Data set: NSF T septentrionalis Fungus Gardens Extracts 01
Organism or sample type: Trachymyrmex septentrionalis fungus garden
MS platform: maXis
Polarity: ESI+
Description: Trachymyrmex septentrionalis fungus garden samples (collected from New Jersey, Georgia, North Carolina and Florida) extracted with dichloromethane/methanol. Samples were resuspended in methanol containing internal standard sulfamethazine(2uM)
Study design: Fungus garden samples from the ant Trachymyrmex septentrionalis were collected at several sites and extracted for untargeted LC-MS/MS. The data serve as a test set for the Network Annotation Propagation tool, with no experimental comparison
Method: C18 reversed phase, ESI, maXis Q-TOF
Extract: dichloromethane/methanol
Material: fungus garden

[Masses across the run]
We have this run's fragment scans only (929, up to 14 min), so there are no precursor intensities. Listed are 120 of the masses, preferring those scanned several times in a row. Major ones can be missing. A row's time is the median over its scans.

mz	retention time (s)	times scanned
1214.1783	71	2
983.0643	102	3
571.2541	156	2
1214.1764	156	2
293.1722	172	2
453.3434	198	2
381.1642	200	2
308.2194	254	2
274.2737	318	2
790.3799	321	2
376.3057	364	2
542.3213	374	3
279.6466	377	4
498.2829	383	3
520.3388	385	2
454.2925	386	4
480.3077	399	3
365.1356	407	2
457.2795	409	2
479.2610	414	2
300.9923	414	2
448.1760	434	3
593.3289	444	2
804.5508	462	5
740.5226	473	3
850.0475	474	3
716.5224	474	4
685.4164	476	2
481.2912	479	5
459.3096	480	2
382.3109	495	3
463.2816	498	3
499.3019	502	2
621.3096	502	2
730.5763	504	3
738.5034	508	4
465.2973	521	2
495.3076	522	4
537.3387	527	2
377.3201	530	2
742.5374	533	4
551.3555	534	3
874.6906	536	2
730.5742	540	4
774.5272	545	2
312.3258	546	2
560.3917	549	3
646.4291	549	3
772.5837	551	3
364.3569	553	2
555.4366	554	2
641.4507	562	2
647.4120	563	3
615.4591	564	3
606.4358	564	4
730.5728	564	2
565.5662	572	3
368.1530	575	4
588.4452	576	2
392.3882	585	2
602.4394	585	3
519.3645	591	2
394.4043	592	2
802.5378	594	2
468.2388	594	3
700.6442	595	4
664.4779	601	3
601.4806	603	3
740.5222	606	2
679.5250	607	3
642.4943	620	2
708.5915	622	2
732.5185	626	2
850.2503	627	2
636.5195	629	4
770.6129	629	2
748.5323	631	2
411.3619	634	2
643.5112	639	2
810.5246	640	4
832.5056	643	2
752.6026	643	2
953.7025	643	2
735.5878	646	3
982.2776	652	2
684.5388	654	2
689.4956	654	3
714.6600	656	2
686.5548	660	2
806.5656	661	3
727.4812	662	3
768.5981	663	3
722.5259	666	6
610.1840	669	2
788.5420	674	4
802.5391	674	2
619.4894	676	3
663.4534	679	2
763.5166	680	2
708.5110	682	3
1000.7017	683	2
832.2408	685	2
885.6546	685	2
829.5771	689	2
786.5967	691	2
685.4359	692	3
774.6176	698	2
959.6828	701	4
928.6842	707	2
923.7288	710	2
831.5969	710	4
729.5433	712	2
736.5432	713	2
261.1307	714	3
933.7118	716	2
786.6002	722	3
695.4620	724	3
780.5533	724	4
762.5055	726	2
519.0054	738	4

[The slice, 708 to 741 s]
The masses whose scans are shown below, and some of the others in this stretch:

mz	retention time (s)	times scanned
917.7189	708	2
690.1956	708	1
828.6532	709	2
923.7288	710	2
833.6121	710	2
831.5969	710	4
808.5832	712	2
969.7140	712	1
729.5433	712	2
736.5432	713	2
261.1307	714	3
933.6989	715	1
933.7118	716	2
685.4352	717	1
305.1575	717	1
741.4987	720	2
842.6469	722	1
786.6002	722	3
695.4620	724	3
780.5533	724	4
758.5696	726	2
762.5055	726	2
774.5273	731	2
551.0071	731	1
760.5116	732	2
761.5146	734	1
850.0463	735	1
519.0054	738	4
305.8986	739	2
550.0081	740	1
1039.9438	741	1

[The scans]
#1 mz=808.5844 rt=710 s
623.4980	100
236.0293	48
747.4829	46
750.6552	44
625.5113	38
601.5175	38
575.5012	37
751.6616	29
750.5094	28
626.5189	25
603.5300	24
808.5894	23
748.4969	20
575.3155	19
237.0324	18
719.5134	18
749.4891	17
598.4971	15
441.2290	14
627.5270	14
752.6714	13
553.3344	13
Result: A weak lead: PC 36:2, C44H84NO8P, [M+Na]+. This scan alone may not settle the call.
Peak formulas, by exact mass:
m/z 236.0293 C5H12NNaO6P+
m/z 598.4971 C35H69NO4P+
m/z 603.5300 C37H72NaO4+
m/z 808.5894 C44H84NNaO8P+ precursor

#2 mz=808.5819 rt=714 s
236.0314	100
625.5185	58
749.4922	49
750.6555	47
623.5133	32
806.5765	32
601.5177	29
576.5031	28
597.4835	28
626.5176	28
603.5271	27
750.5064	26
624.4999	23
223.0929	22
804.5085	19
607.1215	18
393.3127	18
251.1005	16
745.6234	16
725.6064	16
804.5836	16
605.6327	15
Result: A weak lead: PC 36:2, C44H84NO8P, [M+Na]+. This scan alone may not settle the call.
Peak formulas, by exact mass:
m/z 223.0929 C10H16NaO4+
m/z 251.1005 C8H21NaO5P+
m/z 750.5064 C40H74NNaO8P+ loss of C4H10

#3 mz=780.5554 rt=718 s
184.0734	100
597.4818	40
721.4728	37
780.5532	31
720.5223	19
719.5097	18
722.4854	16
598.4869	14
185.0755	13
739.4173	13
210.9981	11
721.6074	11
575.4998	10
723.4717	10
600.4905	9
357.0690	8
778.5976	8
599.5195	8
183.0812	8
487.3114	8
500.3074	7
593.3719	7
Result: Level 3: PC 36:5 | C44H78NO8P | [M+H]+.
Peak formulas, by exact mass:
m/z 183.0812 C13H11O+
m/z 184.0734 C5H15NO4P+
m/z 599.5195 C43H67O+
m/z 722.4854 C41H71O8P+•
m/z 780.5532 C44H79NO8P+ precursor

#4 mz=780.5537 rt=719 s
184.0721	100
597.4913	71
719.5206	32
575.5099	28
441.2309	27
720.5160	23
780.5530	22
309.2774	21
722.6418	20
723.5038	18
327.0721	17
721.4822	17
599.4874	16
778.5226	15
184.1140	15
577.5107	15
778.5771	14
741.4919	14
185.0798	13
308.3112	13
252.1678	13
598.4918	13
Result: Likely the lipid PC 36:5 (C44H78NO8P, [M+H]+).
Peak formulas, by exact mass:
m/z 185.0798 C9H13O4+
m/z 309.2774 C20H37O2+
m/z 597.4913 C42H63NO+•
m/z 719.5206 C42H74NO6P+•
m/z 721.4822 C41H70O8P+ loss of C3H9N
m/z 780.5530 C44H79NO8P+ precursor

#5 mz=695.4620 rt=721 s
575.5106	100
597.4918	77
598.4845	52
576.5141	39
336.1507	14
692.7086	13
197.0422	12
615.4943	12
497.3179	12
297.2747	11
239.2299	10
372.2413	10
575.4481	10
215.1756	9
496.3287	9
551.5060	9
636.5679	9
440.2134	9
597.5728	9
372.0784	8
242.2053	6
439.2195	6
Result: The ion is C37H69NaO8P+. Some main peaks are unassigned, so the spectrum may be mixed.

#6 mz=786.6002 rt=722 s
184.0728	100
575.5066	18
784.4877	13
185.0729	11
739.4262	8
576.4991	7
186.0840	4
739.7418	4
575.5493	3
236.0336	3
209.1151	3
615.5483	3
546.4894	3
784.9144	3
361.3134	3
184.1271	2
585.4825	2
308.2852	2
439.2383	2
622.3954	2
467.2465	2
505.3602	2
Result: Lipid: PC 36:2 (C44H84NO8P, [M+H]+).
Peak formulas, by exact mass:
m/z 184.0728 C5H15NO4P+
m/z 576.4991 C36H66NO4+

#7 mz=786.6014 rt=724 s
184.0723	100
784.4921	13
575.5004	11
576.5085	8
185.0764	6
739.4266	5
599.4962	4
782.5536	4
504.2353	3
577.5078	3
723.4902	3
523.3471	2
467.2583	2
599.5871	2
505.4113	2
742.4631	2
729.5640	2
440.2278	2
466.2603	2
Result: Level 3: PC 36:2 | C44H84NO8P | [M+H]+.
Peak formulas, by exact mass:
m/z 184.0723 C5H15NO4P+
m/z 575.5004 C37H67O4+
m/z 576.5085 C33H71NO4P+

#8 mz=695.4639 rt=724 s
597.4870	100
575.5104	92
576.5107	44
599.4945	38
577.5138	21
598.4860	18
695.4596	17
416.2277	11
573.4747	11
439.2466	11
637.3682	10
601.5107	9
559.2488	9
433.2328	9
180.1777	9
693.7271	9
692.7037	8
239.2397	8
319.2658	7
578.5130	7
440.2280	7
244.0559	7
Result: Likely the lipid PA 36:5 (C39H67O8P, [M+H]+).

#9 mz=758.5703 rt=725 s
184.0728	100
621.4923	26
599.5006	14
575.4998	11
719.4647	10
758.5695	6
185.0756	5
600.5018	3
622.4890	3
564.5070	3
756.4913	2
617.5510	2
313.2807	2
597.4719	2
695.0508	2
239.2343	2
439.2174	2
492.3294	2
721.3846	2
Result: [M+H]+ of PC 34:2, C42H80NO8P (rule-based lipid annotation).
Peak formulas, by exact mass:
m/z 184.0728 C5H15NO4P+
m/z 599.5006 C39H67O4+
m/z 758.5695 C42H81NO8P+ precursor

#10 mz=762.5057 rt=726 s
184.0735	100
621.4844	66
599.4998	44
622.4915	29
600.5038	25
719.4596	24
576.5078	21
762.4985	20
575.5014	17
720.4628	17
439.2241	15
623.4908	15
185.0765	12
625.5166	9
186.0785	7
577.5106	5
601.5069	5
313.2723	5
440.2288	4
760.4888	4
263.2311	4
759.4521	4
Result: The ion is C41H74NNaO8P+.
Peak formulas, by exact mass:
m/z 313.2723 C19H37O3+
m/z 439.2241 C23H36O6P+
m/z 599.4998 C37H68NaO4+
m/z 621.4844 C39H66NaO4+
m/z 622.4915 C35H70NNaO4P+
m/z 625.5166 C39H70NaO4+
m/z 719.4596 C39H69NaO8P+ loss of C2H5N
m/z 762.4985 C41H74NNaO8P+ precursor

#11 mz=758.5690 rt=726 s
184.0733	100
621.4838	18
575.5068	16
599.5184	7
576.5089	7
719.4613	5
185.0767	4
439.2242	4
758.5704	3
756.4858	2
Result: Fragments are those of a phosphatidylcholine. Mass fits PC 34:2, C42H80NO8P, as [M+H]+. Sum composition; the individual chains are not resolved.
Peak formulas, by exact mass:
m/z 184.0733 C5H15NO4P+
m/z 575.5068 C40H65NO+•
m/z 621.4838 C34H70O7P+
m/z 758.5704 C42H81NO8P+ precursor

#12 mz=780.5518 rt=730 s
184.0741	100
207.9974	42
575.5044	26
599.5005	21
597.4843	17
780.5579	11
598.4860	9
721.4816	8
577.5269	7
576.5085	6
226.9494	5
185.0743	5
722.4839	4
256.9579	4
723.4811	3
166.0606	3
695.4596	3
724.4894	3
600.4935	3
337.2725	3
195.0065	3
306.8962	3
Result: The ion is C42H80NNaO8P+. Likely class: Glycerophospholipids. This ion alone may not settle the call.
Peak formulas, by exact mass:
m/z 207.9974 C3H8NNaO6P+
m/z 575.5044 C37H67O4+
m/z 780.5579 C42H80NNaO8P+ precursor

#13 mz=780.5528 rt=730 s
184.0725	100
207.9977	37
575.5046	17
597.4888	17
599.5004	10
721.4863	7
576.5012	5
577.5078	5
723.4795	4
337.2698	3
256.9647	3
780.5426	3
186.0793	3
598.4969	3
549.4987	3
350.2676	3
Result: Ion formula probably C42H80NNaO8P+. This ion alone may not settle the call.
Peak formulas, by exact mass:
m/z 207.9977 C3H8NNaO6P+
m/z 575.5046 C37H67O4+
m/z 597.4888 C39H65O4+
m/z 780.5426 C42H80NNaO8P+ precursor

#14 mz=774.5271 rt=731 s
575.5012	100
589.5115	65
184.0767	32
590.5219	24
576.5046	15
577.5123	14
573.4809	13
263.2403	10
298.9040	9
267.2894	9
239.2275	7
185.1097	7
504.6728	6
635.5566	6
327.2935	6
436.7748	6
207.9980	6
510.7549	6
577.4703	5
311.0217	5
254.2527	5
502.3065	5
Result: The ion is C41H77NO10P+.
Peak formulas, by exact mass:
m/z 575.5012 C37H67O4+

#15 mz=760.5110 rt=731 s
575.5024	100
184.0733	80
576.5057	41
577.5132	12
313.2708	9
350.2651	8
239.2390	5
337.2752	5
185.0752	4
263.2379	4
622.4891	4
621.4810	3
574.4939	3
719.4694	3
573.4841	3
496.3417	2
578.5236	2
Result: Lipid: PS 34:2 (C40H74NO10P, [M+H]+).
Peak formulas, by exact mass:
m/z 575.5024 C37H67O4+

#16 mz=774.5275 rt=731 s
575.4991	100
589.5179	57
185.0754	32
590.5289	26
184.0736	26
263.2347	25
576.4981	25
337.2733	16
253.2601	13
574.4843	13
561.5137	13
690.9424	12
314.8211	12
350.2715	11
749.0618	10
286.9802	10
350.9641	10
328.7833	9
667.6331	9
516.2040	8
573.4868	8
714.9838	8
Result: phosphatidylserine; PS 35:2; C41H76NO10P; [M+H]+.
Peak formulas, by exact mass:
m/z 337.2733 C21H37O3+
m/z 573.4868 C37H65O4+
m/z 574.4843 C36H64NO4+
m/z 576.4981 C36H66NO4+
m/z 589.5179 C38H69O4+
m/z 590.5289 C34H73NO4P+

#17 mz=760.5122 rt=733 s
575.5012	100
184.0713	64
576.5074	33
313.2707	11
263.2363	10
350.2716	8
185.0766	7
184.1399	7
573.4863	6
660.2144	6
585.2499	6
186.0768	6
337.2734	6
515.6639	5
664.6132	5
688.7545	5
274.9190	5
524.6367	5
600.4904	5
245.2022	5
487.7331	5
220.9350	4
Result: [M+H]+ of PS 34:2, C40H74NO10P (rule-based lipid annotation). Only the total of carbons and double bonds is known.
Peak formulas, by exact mass:
m/z 263.2363 C18H31O+
m/z 337.2734 C21H37O3+
m/z 573.4863 C37H65O4+
m/z 575.5012 C37H67O4+

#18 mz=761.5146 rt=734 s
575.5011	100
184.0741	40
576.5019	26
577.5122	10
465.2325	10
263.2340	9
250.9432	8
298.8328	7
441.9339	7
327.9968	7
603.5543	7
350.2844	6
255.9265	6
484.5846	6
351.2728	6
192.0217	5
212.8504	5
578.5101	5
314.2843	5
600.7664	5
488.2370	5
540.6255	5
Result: A weak lead: PS 34:2, C40H74NO10P, [M+H]+. What was isolated is the M+1 isotope of that ion.

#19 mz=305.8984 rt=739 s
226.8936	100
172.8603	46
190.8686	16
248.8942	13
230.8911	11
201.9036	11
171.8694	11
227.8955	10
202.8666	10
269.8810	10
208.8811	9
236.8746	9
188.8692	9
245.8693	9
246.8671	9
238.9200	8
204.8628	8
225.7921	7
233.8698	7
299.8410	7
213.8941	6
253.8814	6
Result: Reads as inorganic or metal-containing ion.

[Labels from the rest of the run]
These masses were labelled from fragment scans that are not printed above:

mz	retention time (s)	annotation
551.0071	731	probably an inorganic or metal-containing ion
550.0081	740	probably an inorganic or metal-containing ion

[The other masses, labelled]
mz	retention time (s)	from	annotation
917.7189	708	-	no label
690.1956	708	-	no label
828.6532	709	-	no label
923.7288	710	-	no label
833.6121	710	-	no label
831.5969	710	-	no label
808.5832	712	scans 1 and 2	tentatively PC 36:2, C44H84NO8P [M+Na]+
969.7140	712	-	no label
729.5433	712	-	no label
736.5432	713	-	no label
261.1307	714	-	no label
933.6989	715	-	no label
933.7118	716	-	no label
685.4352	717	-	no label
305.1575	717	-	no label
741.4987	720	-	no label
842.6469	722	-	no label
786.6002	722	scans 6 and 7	PC 36:2, C44H84NO8P [M+H]+
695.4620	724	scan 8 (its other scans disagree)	likely PA 36:5, C39H67O8P [M+H]+
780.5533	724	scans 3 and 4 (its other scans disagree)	PC 36:5, C44H78NO8P [M+H]+
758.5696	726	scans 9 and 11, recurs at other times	PC 34:2, C42H80NO8P [M+H]+ (perhaps background, or a peak's tail)
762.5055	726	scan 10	C41H74NNaO8P+
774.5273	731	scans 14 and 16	PS 35:2, C41H76NO10P [M+H]+
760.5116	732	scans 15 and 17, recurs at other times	PS 34:2, C40H74NO10P [M+H]+ (perhaps background, or a peak's tail)
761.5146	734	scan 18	perhaps an isotope peak of C40H75NO10P+
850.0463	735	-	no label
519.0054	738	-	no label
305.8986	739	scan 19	probably an inorganic or metal-containing ion
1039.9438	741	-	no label